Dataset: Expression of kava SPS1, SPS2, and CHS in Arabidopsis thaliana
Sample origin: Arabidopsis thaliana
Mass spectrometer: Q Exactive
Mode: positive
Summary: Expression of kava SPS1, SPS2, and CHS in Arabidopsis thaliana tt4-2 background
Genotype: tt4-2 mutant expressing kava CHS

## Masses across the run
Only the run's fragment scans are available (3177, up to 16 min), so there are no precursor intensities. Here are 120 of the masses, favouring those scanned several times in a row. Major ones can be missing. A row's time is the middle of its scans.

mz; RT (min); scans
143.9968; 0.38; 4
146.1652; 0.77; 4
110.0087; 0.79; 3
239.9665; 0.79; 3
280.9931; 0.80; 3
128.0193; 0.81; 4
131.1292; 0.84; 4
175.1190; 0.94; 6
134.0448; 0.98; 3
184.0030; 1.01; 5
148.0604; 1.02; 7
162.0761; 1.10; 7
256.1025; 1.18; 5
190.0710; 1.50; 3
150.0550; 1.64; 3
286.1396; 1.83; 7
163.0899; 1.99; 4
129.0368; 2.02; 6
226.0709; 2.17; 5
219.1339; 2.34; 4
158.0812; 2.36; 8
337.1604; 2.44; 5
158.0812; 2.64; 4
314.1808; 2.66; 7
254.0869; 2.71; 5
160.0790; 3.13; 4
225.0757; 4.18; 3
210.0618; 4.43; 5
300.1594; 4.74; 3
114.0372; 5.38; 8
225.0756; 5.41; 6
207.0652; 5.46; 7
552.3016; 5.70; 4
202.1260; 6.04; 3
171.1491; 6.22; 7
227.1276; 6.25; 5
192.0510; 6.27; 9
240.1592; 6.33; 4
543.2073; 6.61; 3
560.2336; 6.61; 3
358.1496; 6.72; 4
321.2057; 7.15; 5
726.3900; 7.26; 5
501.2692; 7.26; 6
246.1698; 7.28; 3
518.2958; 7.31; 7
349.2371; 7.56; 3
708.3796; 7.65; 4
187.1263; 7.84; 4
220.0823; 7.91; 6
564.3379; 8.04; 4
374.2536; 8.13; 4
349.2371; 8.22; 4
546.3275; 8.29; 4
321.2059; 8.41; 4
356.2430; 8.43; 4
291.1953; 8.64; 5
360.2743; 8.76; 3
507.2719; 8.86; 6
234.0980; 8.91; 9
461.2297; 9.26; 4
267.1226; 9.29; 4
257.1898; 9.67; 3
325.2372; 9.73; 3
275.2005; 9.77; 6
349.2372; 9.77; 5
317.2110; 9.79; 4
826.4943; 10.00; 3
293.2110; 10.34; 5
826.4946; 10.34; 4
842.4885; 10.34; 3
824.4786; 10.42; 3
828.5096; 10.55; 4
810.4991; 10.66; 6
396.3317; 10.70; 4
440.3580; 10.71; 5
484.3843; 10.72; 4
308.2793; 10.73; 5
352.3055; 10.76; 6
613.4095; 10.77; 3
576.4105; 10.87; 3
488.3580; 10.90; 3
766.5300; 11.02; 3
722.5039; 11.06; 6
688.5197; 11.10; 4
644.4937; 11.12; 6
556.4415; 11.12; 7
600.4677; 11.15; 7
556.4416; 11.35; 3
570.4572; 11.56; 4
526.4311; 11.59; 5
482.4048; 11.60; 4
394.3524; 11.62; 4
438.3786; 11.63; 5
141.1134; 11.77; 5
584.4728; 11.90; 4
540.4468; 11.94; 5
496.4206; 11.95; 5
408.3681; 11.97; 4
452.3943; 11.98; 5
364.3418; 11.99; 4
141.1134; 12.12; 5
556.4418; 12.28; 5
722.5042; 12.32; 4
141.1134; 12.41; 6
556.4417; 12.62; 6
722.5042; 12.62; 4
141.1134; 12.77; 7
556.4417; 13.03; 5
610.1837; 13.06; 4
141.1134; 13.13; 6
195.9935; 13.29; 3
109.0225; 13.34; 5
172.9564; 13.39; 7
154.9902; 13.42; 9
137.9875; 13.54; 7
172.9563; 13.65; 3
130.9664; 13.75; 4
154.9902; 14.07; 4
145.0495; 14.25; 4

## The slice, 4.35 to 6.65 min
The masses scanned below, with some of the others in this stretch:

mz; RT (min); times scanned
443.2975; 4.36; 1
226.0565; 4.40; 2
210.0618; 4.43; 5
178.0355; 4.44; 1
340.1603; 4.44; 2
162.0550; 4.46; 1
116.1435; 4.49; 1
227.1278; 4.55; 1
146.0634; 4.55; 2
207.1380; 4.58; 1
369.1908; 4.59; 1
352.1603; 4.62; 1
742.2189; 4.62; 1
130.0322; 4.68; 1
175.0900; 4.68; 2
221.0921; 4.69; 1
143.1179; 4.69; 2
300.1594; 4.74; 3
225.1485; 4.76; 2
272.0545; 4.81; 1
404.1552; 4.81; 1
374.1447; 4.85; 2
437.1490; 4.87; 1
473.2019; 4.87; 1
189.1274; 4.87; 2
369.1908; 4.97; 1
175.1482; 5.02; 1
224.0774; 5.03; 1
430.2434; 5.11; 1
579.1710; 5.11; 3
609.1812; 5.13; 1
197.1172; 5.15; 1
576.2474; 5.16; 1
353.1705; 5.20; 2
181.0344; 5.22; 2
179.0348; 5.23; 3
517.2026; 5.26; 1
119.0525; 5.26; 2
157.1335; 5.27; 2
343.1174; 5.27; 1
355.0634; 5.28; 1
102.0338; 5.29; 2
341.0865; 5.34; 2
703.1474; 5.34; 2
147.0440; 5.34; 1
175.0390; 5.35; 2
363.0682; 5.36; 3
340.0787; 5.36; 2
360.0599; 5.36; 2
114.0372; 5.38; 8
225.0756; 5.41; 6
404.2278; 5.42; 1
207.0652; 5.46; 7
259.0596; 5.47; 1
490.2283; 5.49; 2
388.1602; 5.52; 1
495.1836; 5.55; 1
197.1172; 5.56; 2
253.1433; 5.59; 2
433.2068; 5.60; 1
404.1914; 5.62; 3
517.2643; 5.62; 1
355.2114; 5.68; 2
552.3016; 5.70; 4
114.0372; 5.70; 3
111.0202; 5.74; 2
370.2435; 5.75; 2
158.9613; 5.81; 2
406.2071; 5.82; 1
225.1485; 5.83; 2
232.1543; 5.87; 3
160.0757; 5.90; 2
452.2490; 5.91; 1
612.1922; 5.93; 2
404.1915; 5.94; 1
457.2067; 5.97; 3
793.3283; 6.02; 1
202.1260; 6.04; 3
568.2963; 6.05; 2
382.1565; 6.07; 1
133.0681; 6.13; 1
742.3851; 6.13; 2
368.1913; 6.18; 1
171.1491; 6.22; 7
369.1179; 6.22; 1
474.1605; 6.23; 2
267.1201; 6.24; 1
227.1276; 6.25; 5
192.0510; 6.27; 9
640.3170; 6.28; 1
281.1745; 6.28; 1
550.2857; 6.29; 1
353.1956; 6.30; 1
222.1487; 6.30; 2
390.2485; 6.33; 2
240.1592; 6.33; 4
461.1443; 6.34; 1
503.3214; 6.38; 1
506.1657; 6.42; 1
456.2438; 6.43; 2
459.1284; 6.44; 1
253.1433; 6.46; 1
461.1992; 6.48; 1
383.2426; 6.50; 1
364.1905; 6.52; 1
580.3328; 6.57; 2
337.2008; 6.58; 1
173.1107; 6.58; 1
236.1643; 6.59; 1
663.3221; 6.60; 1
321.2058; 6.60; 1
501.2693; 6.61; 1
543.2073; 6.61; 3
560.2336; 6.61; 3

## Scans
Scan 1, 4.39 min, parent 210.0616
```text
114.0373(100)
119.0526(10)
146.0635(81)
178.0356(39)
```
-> C7H16NO2S2+; most likely C7H15NO2S2 as [M+H]+. No structure assigned.
Assigned peaks:
  m/z 178.0356 C6H12NOS2+
  m/z 146.0635 C6H12NOS+
  m/z 119.0526 C5H11OS+
  m/z 114.0373 C5H8NS+

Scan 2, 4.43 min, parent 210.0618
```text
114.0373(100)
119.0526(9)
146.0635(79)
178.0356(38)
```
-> C7H16NO2S2+; most likely C7H15NO2S2 as [M+H]+. No structure assigned.
Assigned peaks:
  m/z 178.0356 C6H12NOS2+
  m/z 146.0635 C6H12NOS+
  m/z 119.0526 C5H11OS+
  m/z 114.0373 C5H8NS+

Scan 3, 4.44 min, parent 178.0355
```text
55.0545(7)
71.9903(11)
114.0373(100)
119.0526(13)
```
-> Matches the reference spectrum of sulforaphane. Formula C6H11NOS2, ion [M+H]+, structure CS(=O)CCCCN=C=S.
Assigned peaks:
  m/z 119.0526 C5H11OS+ from *CCCCS(C)=O
  m/z 114.0373 C5H8NS+ from *CCCCN=C=S
  m/z 71.9903 C2H2NS+
  m/z 55.0545 C4H7+

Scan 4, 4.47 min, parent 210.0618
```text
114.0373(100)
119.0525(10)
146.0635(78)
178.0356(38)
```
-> C7H16NO2S2+; most likely C7H15NO2S2 as [M+H]+. No structure assigned.
Assigned peaks:
  m/z 178.0356 C6H12NOS2+
  m/z 146.0635 C6H12NOS+
  m/z 119.0525 C5H11OS+
  m/z 114.0373 C5H8NS+

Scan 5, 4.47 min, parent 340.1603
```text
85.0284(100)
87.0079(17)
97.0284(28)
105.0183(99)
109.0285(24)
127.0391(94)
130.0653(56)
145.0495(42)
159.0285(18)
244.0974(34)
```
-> The ion is C13H26NO9+.
Assigned peaks:
  m/z 159.0285 C6H7O5+
  m/z 145.0495 C6H9O4+
  m/z 127.0391 C6H7O3+
  m/z 109.0285 C6H5O2+
  m/z 105.0183 C3H5O4+
  m/z 97.0284 C5H5O2+
  m/z 87.0079 C3H3O3+
  m/z 85.0284 C4H5O2+

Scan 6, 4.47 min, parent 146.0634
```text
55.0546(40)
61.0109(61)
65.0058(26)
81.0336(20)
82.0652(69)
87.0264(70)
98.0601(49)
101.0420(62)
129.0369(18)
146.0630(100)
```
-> The ion is C6H12NOS+. Likely class: Sulfoxides.
Assigned peaks:
  m/z 146.0630 C6H12NOS+ precursor
  m/z 129.0369 C6H9OS+
  m/z 101.0420 C5H9S+
  m/z 98.0601 C5H8NO+
  m/z 87.0264 C4H7S+
  m/z 82.0652 C5H8N+
  m/z 81.0336 C5H5O+
  m/z 65.0058 CH5OS+
  m/z 61.0109 C2H5S+
  m/z 55.0546 C4H7+

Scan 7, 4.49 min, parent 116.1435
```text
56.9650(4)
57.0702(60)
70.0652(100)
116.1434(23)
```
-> Ion formula probably C7H18N+.

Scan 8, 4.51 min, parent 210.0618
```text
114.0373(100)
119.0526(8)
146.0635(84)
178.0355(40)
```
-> C7H16NO2S2+; most likely C7H15NO2S2 as [M+H]+. No structure assigned.
Assigned peaks:
  m/z 178.0355 C6H12NOS2+
  m/z 146.0635 C6H12NOS+
  m/z 119.0526 C5H11OS+
  m/z 114.0373 C5H8NS+

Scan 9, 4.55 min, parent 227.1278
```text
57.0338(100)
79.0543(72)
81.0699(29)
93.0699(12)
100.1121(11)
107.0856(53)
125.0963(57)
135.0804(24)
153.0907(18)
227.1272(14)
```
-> C12H19O4+; most likely C12H18O4 as [M+H]+. No structure assigned.
Assigned peaks:
  m/z 227.1272 C12H19O4+ precursor
  m/z 153.0907 C9H13O2+
  m/z 135.0804 C9H11O+
  m/z 125.0963 C8H13O+
  m/z 107.0856 C8H11+
  m/z 93.0699 C7H9+
  m/z 81.0699 C6H9+
  m/z 79.0543 C6H7+
  m/z 57.0338 C3H5O+

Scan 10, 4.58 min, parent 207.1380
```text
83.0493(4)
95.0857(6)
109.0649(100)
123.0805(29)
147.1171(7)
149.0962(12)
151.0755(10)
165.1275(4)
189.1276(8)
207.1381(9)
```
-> The ion is C13H19O2+.
Assigned peaks:
  m/z 207.1381 C13H19O2+ precursor
  m/z 189.1276 C13H17O+
  m/z 165.1275 C11H17O+
  m/z 151.0755 C9H11O2+
  m/z 149.0962 C10H13O+
  m/z 147.1171 C11H15+
  m/z 123.0805 C8H11O+
  m/z 109.0649 C7H9O+
  m/z 95.0857 C7H11+
  m/z 83.0493 C5H7O+

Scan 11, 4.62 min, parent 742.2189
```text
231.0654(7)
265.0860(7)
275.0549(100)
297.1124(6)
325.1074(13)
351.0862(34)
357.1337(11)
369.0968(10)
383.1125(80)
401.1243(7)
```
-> Ion formula probably C32H40NO19+.
Assigned peaks:
  m/z 401.1243 C21H21O8+
  m/z 383.1125 C21H19O7+
  m/z 369.0968 C20H17O7+
  m/z 357.1337 C20H21O6+
  m/z 351.0862 C20H15O6+
  m/z 325.1074 C19H17O5+
  m/z 297.1124 C18H17O4+
  m/z 275.0549 C14H11O6+
  m/z 265.0860 C17H13O3+
  m/z 231.0654 C13H11O4+

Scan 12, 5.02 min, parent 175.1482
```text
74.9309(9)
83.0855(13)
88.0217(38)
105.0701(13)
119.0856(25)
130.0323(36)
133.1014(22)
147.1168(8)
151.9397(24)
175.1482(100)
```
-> The ion is C13H19+. This scan alone may not settle the call.

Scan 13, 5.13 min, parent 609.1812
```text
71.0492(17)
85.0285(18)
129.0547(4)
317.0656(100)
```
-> [M+H]+ of C28H32O15; a weak lead is Calendoflaside, COc1cc(-c2oc3cc(O)cc(O)c3c(=O)c2OC2OC(C)C(O)C(O)C2OC2OC(C)C(O)C(O)C2O)ccc1O or something close to it.
Assigned peaks:
  m/z 317.0656 C16H13O7+
  m/z 129.0547 C6H9O3+
  m/z 85.0285 C4H5O2+
  m/z 71.0492 C4H7O+
Ranked candidates for C28H32O15 [M+H]+:
  Calendoflaside, COc1cc(-c2oc3cc(O)cc(O)c3c(=O)c2OC2OC(C)C(O)C(O)C2OC2OC(C)C(O)C(O)C2O)ccc1O 0.10
  something else 0.90

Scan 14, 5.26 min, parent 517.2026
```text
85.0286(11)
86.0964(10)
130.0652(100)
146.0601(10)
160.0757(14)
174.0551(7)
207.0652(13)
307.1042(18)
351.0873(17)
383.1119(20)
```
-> Low-mass fragments fit 130.0652 C9H8N+, 86.0964 C5H12N+, 85.0286 C4H5O2+. No formula scored well. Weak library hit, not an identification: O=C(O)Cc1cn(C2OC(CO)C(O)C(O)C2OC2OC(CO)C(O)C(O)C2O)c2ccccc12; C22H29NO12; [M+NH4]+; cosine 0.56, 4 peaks.

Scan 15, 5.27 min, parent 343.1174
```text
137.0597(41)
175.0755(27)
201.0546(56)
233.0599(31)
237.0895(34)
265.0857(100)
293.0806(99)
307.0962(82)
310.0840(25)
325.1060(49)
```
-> [M+H]+ of C19H18O6; a weak lead is Decarboxylated 8,5'-diferulic acid, COc1cc(C=Cc2cc(C=CC(=O)O)cc(OC)c2O)ccc1O or something close to it.
Assigned peaks:
  m/z 310.0840 C18H14O5+•
  m/z 307.0962 C19H15O4+
  m/z 293.0806 C18H13O4+
  m/z 265.0857 C17H13O3+
  m/z 233.0599 C16H9O2+
  m/z 201.0546 C12H9O3+
  m/z 175.0755 C11H11O2+
  m/z 137.0597 C8H9O2+
Ranked candidates for C19H18O6 [M+H]+:
  Decarboxylated 8,5'-diferulic acid, COc1cc(C=Cc2cc(C=CC(=O)O)cc(OC)c2O)ccc1O 0.07
  COc1cc(C=Cc2cc(O)c(OC)cc2C=CC(=O)O)ccc1O 0.07
  something else 0.86

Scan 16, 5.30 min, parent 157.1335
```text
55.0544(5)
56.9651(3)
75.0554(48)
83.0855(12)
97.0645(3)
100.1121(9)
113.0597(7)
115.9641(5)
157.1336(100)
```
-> [M+H]+ of C8H16N2O; best candidate, uncertain: 1-cyclohexyl-3-methylurea, CNC(=O)NC1CCCCC1.
Assigned peaks:
  m/z 157.1336 C8H17N2O+ precursor
  m/z 100.1121 C6H14N+
  m/z 97.0645 C6H9O+
  m/z 83.0855 C6H11+
  m/z 75.0554 C2H7N2O+
  m/z 55.0544 C4H7+
Ranked candidates for C8H16N2O [M+H]+:
  1-cyclohexyl-3-methylurea, CNC(=O)NC1CCCCC1 0.59
  something else 0.41

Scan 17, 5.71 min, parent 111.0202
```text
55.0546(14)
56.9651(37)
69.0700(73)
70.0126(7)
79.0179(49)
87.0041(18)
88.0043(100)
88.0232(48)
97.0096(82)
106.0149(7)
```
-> No formula scored well. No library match.

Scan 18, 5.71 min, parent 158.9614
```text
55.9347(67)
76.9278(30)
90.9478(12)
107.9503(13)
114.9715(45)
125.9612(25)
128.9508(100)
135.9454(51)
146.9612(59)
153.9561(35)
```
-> Reads as salt cluster ion.

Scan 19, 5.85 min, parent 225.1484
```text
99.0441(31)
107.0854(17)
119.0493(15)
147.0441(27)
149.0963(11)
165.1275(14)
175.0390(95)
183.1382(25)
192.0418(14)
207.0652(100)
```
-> The ion is C13H21O3+. Some main peaks are unassigned, so the spectrum may be mixed.

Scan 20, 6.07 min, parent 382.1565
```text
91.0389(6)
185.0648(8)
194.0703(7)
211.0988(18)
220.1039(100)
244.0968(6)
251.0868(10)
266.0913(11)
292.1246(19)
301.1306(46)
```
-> Neutral losses: C6H10O5 to 220.1039. Low-mass fragments fit 91.0389 C3H7O3+. No formula scored well. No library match.

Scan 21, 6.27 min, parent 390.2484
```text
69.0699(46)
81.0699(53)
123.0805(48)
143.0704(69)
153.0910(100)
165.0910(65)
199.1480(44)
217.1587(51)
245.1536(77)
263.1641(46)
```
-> C19H36NO7+; most likely C19H32O7 as [M+NH4]+. No structure assigned.
Assigned peaks:
  m/z 263.1641 C16H23O3+
  m/z 245.1536 C16H21O2+
  m/z 199.1480 C15H19+
  m/z 165.0910 C10H13O2+
  m/z 153.0910 C9H13O2+
  m/z 143.0704 C7H11O3+
  m/z 123.0805 C8H11O+
  m/z 81.0699 C6H9+
  m/z 69.0699 C5H9+

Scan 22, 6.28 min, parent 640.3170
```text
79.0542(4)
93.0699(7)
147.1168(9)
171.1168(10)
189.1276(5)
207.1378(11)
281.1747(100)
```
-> C28H50NO15+; most likely C28H46O15 as [M+NH4]+. No structure assigned.
Assigned peaks:
  m/z 281.1747 C16H25O4+
  m/z 207.1378 C13H19O2+
  m/z 189.1276 C13H17O+
  m/z 171.1168 C13H15+
  m/z 147.1168 C11H15+
  m/z 93.0699 C7H9+
  m/z 79.0542 C6H7+

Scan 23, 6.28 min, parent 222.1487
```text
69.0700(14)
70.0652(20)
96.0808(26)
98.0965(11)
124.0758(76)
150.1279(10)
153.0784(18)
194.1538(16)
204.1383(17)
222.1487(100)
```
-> The ion is C13H20NO2+.
Assigned peaks:
  m/z 222.1487 C13H20NO2+ precursor
  m/z 204.1383 C13H18NO+
  m/z 194.1538 C12H20NO+
  m/z 153.0784 C8H11NO2+•
  m/z 150.1279 C10H16N+
  m/z 124.0758 C7H10NO+
  m/z 98.0965 C6H12N+
  m/z 96.0808 C6H10N+
  m/z 70.0652 C4H8N+
  m/z 69.0700 C5H9+

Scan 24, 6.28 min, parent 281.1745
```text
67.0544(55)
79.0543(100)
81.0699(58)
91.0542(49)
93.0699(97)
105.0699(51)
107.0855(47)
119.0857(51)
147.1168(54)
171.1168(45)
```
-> The ion is C16H25O4+.
Assigned peaks:
  m/z 171.1168 C13H15+
  m/z 147.1168 C11H15+
  m/z 119.0857 C9H11+
  m/z 107.0855 C8H11+
  m/z 105.0699 C8H9+
  m/z 93.0699 C7H9+
  m/z 91.0542 C7H7+
  m/z 81.0699 C6H9+
  m/z 79.0543 C6H7+
  m/z 67.0544 C5H7+

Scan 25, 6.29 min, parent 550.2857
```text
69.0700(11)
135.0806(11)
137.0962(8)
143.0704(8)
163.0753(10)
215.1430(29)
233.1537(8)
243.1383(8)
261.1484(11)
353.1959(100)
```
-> C25H44NO12+; most likely C25H40O12 as [M+NH4]+. No structure assigned.
Assigned peaks:
  m/z 353.1959 C19H29O6+
  m/z 261.1484 C16H21O3+
  m/z 243.1383 C16H19O2+
  m/z 233.1537 C15H21O2+
  m/z 215.1430 C15H19O+
  m/z 163.0753 C10H11O2+
  m/z 143.0704 C7H11O3+
  m/z 137.0962 C9H13O+
  m/z 135.0806 C9H11O+
  m/z 69.0700 C5H9+

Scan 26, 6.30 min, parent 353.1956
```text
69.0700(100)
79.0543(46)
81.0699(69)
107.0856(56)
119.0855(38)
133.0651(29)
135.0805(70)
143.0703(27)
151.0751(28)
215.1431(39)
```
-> Level 3: related to the [M+H]+ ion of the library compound, CC1C2=CC(=O)OC2(O)CC2C1C(O)CC1C(C)(CO)CCCC21C, with +O -CH2 (+1.9793 Da). That gives C19H28O6 ([M+H]+). The formula is firmer than the structure.
Assigned peaks:
  m/z 151.0751 C9H11O2+
  m/z 135.0805 C9H11O+
  m/z 133.0651 C9H9O+
  m/z 119.0855 C9H11+
  m/z 107.0856 C8H11+
  m/z 81.0699 C6H9+
  m/z 79.0543 C6H7+
  m/z 69.0700 C5H9+

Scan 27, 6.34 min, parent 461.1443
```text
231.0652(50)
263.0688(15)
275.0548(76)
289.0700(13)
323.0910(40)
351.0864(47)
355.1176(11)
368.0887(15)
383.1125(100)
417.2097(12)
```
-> C23H25O10+; most likely C23H24O10 as [M+H]+. No structure assigned. Likely class: Aryltetralin lignans.
Assigned peaks:
  m/z 383.1125 C21H19O7+
  m/z 368.0887 C20H16O7+•
  m/z 355.1176 C20H19O6+
  m/z 351.0864 C20H15O6+
  m/z 323.0910 C19H15O5+
  m/z 289.0700 C15H13O6+
  m/z 275.0548 C14H11O6+
  m/z 231.0652 C13H11O4+
Ranked candidates for C23H24O10 [M+H]+:
  COC(=O)C1C(C(=O)O)=Cc2cc(OC)c(O)c(OC)c2C1c1cc(OC)c(O)c(OC)c1 (in silico) 0.11
  something else 0.89

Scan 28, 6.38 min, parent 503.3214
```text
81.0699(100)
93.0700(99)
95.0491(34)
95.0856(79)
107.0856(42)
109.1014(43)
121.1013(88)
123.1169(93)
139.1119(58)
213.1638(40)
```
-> The ion is C26H47O9+.
Assigned peaks:
  m/z 213.1638 C16H21+
  m/z 139.1119 C9H15O+
  m/z 123.1169 C9H15+
  m/z 121.1013 C9H13+
  m/z 109.1014 C8H13+
  m/z 107.0856 C8H11+
  m/z 95.0856 C7H11+
  m/z 95.0491 C6H7O+
  m/z 93.0700 C7H9+
  m/z 81.0699 C6H9+

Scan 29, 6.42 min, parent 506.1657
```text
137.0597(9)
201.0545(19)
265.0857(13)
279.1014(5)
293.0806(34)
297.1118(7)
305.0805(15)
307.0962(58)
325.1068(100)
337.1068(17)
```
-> The ion is C24H28NO11+.
Assigned peaks:
  m/z 337.1068 C20H17O5+
  m/z 325.1068 C19H17O5+
  m/z 307.0962 C19H15O4+
  m/z 297.1118 C18H17O4+
  m/z 293.0806 C18H13O4+
  m/z 279.1014 C18H15O3+
  m/z 265.0857 C17H13O3+
  m/z 201.0545 C12H9O3+
  m/z 137.0597 C8H9O2+

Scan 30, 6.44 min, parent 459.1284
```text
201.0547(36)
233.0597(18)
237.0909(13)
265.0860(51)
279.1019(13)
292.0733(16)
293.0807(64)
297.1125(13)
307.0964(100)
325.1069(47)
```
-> C23H23O10+; most likely C23H22O10 as [M+H]+. No structure assigned.
Assigned peaks:
  m/z 325.1069 C19H17O5+
  m/z 307.0964 C19H15O4+
  m/z 297.1125 C18H17O4+
  m/z 293.0807 C18H13O4+
  m/z 292.0733 C18H12O4+•
  m/z 279.1019 C18H15O3+
  m/z 265.0860 C17H13O3+
  m/z 237.0909 C16H13O2+
  m/z 233.0597 C16H9O2+
  m/z 201.0547 C12H9O3+

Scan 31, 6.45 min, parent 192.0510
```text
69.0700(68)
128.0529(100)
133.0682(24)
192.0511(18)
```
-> [M+H]+ of C7H13NOS2, probably 1-isothiocyanato-5-(methylsulfinyl)pentane, C[S+]([O-])CCCCCN=C=S. Likely class: Sulfoxides.
Assigned peaks:
  m/z 192.0511 C7H14NOS2+ precursor
  m/z 133.0682 C6H13OS+ from *CCCCC[S+](C)[O-]
  m/z 128.0529 C6H10NS+ from *CCCCCN=C=S
  m/z 69.0700 C5H9+
Ranked candidates for C7H13NOS2 [M+H]+:
  1-isothiocyanato-5-(methylsulfinyl)pentane, C[S+]([O-])CCCCCN=C=S 0.75
  something else 0.25

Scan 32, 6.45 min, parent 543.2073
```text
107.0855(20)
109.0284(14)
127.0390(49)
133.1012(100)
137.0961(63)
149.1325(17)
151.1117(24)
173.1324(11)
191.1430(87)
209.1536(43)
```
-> The ion is C25H35O13+.
Assigned peaks:
  m/z 209.1536 C13H21O2+
  m/z 191.1430 C13H19O+
  m/z 173.1324 C13H17+
  m/z 151.1117 C10H15O+
  m/z 149.1325 C11H17+
  m/z 137.0961 C9H13O+
  m/z 133.1012 C10H13+
  m/z 127.0390 C6H7O3+
  m/z 109.0284 C6H5O2+
  m/z 107.0855 C8H11+

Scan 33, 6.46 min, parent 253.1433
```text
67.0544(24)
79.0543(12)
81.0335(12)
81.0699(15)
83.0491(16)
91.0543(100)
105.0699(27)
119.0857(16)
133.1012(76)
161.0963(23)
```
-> The ion is C14H21O4+.
Assigned peaks:
  m/z 161.0963 C11H13O+
  m/z 133.1012 C10H13+
  m/z 119.0857 C9H11+
  m/z 105.0699 C8H9+
  m/z 91.0543 C7H7+
  m/z 83.0491 C5H7O+
  m/z 81.0699 C6H9+
  m/z 81.0335 C5H5O+
  m/z 79.0543 C6H7+
  m/z 67.0544 C5H7+

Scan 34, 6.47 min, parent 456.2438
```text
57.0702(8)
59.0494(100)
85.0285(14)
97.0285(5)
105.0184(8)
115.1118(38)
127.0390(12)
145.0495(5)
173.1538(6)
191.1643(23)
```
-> C19H38NO11+; most likely C19H34O11 as [M+NH4]+. No structure assigned. Likely class: Fatty Acyls.
Assigned peaks:
  m/z 191.1643 C10H23O3+
  m/z 173.1538 C10H21O2+
  m/z 145.0495 C6H9O4+
  m/z 127.0390 C6H7O3+
  m/z 115.1118 C7H15O+
  m/z 105.0184 C3H5O4+
  m/z 97.0285 C5H5O2+
  m/z 85.0285 C4H5O2+
  m/z 59.0494 C3H7O+
  m/z 57.0702 C4H9+

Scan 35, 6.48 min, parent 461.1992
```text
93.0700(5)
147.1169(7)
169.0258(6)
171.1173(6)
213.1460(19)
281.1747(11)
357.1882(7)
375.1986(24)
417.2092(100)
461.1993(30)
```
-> Appears at about the same time as scan 34, and the two masses fit one molecule, C19H34O11, as [M+NH4]+ there and [M+Na]+ here. The ion is then C19H34NaO11+.
Assigned peaks:
  m/z 461.1993 C19H34NaO11+ precursor
  m/z 417.2092 C18H34NaO9+
  m/z 375.1986 C16H32NaO8+
  m/z 357.1882 C16H30NaO7+
  m/z 281.1747 C16H25O4+
  m/z 213.1460 C10H22NaO3+
  m/z 171.1173 C13H15+
  m/z 147.1169 C11H15+
  m/z 93.0700 C7H9+

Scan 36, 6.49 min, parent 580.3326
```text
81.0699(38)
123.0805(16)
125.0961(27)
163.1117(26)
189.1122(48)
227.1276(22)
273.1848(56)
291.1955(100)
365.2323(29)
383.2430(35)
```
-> C27H50NO12+; most likely C27H46O12 as [M+NH4]+. No structure assigned.
Assigned peaks:
  m/z 383.2430 C21H35O6+
  m/z 291.1955 C18H27O3+
  m/z 273.1848 C18H25O2+
  m/z 227.1276 C12H19O4+
  m/z 189.1122 C9H17O4+
  m/z 163.1117 C11H15O+
  m/z 125.0961 C8H13O+
  m/z 123.0805 C8H11O+
  m/z 81.0699 C6H9+

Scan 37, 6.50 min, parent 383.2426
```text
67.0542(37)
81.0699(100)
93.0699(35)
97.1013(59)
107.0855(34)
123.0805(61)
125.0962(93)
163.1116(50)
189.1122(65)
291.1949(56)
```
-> The ion is C21H35O6+.
Assigned peaks:
  m/z 291.1949 C18H27O3+
  m/z 189.1122 C9H17O4+
  m/z 163.1116 C11H15O+
  m/z 125.0962 C8H13O+
  m/z 123.0805 C8H11O+
  m/z 107.0855 C8H11+
  m/z 97.1013 C7H13+
  m/z 93.0699 C7H9+
  m/z 81.0699 C6H9+
  m/z 67.0542 C5H7+

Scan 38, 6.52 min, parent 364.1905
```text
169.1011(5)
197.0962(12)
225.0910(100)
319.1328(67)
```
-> The ion is C23H26NO3+. Likely class: Benzene and substituted derivatives.
Assigned peaks:
  m/z 319.1328 C21H19O3+
  m/z 225.0910 C15H13O2+
  m/z 197.0962 C14H13O+
  m/z 169.1011 C13H13+

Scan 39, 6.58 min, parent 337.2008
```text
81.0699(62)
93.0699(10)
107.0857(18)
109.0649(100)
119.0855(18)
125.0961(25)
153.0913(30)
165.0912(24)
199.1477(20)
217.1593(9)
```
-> The ion is C19H29O5+.
Assigned peaks:
  m/z 217.1593 C15H21O+
  m/z 199.1477 C15H19+
  m/z 165.0912 C10H13O2+
  m/z 153.0913 C9H13O2+
  m/z 125.0961 C8H13O+
  m/z 119.0855 C9H11+
  m/z 109.0649 C7H9O+
  m/z 107.0857 C8H11+
  m/z 93.0699 C7H9+
  m/z 81.0699 C6H9+

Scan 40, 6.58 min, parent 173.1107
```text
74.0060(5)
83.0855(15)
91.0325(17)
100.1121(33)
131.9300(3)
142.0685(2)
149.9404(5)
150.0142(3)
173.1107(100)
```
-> C8H17N2S+; most likely C8H16N2S as [M+H]+. No structure assigned.
Assigned peaks:
  m/z 173.1107 C8H17N2S+ precursor
  m/z 142.0685 C7H12NS+
  m/z 100.1121 C6H14N+
  m/z 91.0325 C2H7N2S+
  m/z 83.0855 C6H11+
  m/z 74.0060 C2H4NS+
Ranked candidates for C8H16N2S [M+H]+:
  1-cyclohexyl-3-methylthiourea, CNC(=S)NC1CCCCC1 0.44
  something else 0.56

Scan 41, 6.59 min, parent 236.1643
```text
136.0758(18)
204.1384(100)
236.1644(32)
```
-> The ion is C14H22NO2+.
Assigned peaks:
  m/z 236.1644 C14H22NO2+ precursor
  m/z 204.1384 C13H18NO+
  m/z 136.0758 C8H10NO+

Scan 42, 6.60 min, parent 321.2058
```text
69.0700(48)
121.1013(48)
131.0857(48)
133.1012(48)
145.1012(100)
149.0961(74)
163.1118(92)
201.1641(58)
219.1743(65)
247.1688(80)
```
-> The ion is C19H29O4+. Possibly formed in the source.
Assigned peaks:
  m/z 247.1688 C16H23O2+
  m/z 219.1743 C15H23O+
  m/z 201.1641 C15H21+
  m/z 163.1118 C11H15O+
  m/z 149.0961 C10H13O+
  m/z 145.1012 C11H13+
  m/z 133.1012 C10H13+
  m/z 131.0857 C10H11+
  m/z 121.1013 C9H13+
  m/z 69.0700 C5H9+

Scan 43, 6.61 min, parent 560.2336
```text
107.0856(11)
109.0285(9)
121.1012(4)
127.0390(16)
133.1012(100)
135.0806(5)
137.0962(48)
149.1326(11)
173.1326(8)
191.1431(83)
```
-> C25H38NO13+; most likely C25H34O13 as [M+NH4]+. No structure assigned.
Assigned peaks:
  m/z 191.1431 C13H19O+
  m/z 173.1326 C13H17+
  m/z 149.1326 C11H17+
  m/z 137.0962 C9H13O+
  m/z 135.0806 C9H11O+
  m/z 133.1012 C10H13+
  m/z 127.0390 C6H7O3+
  m/z 121.1012 C9H13+
  m/z 109.0285 C6H5O2+
  m/z 107.0856 C8H11+
Ranked candidates for C25H34O13 [M+NH4]+:
  CC1=CC(=O)CC(C)(C)C1C=CC(C)OC1OC(COC(=O)CC(=O)O)C(O)C(OC(=O)CC(=O)O)C1O (in silico) 0.11
  something else 0.89

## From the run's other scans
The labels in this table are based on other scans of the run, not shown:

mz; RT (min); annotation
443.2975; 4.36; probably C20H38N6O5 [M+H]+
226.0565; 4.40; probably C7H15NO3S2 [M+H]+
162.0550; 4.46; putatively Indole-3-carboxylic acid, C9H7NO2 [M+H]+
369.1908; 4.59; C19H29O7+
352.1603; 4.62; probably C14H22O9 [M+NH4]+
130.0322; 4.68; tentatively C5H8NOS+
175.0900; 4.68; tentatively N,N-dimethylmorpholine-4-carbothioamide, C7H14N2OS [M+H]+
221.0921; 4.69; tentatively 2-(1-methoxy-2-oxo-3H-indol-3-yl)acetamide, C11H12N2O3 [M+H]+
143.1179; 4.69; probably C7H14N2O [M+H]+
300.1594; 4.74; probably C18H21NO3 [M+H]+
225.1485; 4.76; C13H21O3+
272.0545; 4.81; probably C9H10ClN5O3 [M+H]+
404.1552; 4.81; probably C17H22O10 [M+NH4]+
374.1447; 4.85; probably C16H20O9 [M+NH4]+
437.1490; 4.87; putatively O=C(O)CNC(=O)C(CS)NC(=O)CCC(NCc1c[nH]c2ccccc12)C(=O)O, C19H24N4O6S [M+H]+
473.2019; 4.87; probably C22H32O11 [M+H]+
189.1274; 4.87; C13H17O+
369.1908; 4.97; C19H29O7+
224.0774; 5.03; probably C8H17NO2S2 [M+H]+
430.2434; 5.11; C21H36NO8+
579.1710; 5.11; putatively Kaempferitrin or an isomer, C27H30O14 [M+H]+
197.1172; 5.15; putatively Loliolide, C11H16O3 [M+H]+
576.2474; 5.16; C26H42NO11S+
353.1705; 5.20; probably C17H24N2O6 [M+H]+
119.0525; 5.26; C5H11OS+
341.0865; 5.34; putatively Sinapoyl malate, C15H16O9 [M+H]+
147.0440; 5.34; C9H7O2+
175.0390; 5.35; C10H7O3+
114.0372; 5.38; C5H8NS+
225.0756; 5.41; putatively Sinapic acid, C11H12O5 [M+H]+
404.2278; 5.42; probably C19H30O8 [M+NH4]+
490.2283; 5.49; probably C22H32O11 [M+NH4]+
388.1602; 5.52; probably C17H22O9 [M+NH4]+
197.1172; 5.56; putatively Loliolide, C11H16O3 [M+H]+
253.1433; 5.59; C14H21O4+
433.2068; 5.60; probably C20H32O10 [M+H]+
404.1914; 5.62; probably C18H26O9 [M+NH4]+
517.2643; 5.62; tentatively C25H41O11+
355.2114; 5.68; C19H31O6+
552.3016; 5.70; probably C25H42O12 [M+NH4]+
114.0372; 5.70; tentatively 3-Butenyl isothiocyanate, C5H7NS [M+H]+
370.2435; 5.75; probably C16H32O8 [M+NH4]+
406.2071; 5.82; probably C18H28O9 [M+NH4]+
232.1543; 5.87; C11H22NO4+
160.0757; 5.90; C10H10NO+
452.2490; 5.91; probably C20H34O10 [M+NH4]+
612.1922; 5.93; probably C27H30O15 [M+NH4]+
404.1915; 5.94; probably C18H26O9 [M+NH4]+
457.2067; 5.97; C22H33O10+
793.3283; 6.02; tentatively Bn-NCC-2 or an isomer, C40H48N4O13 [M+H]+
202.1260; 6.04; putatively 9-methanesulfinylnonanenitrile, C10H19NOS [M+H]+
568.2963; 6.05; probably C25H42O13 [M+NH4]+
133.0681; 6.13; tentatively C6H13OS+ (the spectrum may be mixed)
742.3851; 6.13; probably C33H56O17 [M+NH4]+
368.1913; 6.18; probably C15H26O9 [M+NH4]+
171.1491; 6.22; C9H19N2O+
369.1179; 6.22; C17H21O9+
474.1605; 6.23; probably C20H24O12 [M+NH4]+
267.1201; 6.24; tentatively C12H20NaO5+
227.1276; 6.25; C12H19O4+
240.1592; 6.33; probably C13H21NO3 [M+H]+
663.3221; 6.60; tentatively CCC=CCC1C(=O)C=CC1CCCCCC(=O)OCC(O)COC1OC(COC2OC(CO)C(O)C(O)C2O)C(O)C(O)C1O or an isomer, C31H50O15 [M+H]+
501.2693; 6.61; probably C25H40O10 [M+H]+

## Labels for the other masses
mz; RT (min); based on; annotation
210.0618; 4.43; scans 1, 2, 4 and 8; probably C7H15NO2S2 [M+H]+
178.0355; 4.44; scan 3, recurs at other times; putatively sulforaphane, C6H11NOS2 [M+H]+ (perhaps background, or a peak's tail)
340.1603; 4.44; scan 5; C13H26NO9+
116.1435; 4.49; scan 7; tentatively C7H18N+
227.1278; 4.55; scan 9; probably C12H18O4 [M+H]+
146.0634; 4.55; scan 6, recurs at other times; C6H12NOS+ (perhaps background, or a peak's tail)
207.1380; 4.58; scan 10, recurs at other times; C13H19O2+ (perhaps background, or a peak's tail)
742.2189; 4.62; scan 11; tentatively C32H40NO19+
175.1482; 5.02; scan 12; probably C13H19+
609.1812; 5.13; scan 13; tentatively Calendoflaside or an isomer, C28H32O15 [M+H]+
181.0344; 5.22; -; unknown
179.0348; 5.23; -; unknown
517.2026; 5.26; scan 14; unknown
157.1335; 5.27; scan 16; tentatively 1-cyclohexyl-3-methylurea, C8H16N2O [M+H]+, usually a lab contaminant
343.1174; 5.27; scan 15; tentatively Decarboxylated 8,5'-diferulic acid or an isomer, C19H18O6 [M+H]+
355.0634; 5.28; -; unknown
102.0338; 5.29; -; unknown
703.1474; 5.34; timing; probably [2M+Na]+ of the molecule that gives 341.0865 (putatively Sinapoyl malate)
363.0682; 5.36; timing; probably [M+Na]+ of the molecule that gives 341.0865 (putatively Sinapoyl malate)
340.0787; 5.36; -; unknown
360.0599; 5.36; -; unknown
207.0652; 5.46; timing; probably [M+H-H2O]+ of the molecule that gives 225.0756 (putatively Sinapic acid)
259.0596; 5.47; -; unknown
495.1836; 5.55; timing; probably [M+Na]+ of the molecule that gives 490.2283 (C22H32O11)
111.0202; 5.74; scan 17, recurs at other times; unknown (perhaps background, or a peak's tail)
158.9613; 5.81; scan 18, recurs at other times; probably a salt cluster ion (perhaps background, or a peak's tail)
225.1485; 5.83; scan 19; probably C13H21O3+ (the spectrum may be mixed)
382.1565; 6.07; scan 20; unknown
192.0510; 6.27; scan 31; likely 1-isothiocyanato-5-(methylsulfinyl)pentane, C7H13NOS2 [M+H]+
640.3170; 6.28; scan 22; probably C28H46O15 [M+NH4]+
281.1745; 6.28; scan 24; C16H25O4+
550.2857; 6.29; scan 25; probably C25H40O12 [M+NH4]+
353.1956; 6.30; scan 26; probably C19H28O6 [M+H]+
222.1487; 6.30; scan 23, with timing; probably [M+H-H2O]+ of the molecule that gives 240.1592 (C13H21NO3)
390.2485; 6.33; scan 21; probably C19H32O7 [M+NH4]+
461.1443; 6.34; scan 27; probably C23H24O10 [M+H]+
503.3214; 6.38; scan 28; C26H47O9+
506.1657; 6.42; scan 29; C24H28NO11+
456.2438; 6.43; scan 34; probably C19H34O11 [M+NH4]+
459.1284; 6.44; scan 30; probably C23H22O10 [M+H]+
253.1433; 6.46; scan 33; C14H21O4+
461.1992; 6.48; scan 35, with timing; probably [M+Na]+ of the molecule that gives 456.2438 (C19H34O11)
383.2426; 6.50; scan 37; C21H35O6+
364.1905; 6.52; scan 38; C23H26NO3+
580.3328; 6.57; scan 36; probably C27H46O12 [M+NH4]+
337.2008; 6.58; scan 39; C19H29O5+
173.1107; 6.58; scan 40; probably C8H16N2S [M+H]+
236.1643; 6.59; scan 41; C14H22NO2+
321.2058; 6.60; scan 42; C19H29O4+
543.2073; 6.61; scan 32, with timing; probably [M+H]+ of the molecule that gives 560.2336 (C25H34O13)
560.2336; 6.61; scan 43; probably C25H34O13 [M+NH4]+

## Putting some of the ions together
- At 5.34 min, 3 masses probably come from one molecule, putatively Sinapoyl malate (C15H16O9): 341.0865 [M+H]+, 363.0682 [M+Na]+ and 703.1474 [2M+Na]+.
- At 5.41 min, 2 masses probably come from one molecule, putatively Sinapic acid (C11H12O5): 225.0756 [M+H]+ and 207.0652 [M+H-H2O]+.
- At 5.49 min, 2 masses probably come from one molecule, C22H32O11: 490.2283 [M+NH4]+ and 495.1836 [M+Na]+.
- At 6.33 min, 2 masses probably come from one molecule, C13H21NO3: 240.1592 [M+H]+ and 222.1487 [M+H-H2O]+.
- At 6.43 min, 2 masses probably come from one molecule, C19H34O11: 456.2438 [M+NH4]+ and 461.1992 [M+Na]+.
- At 6.61 min, 2 masses probably come from one molecule, C25H34O13: 560.2336 [M+NH4]+ and 543.2073 [M+H]+.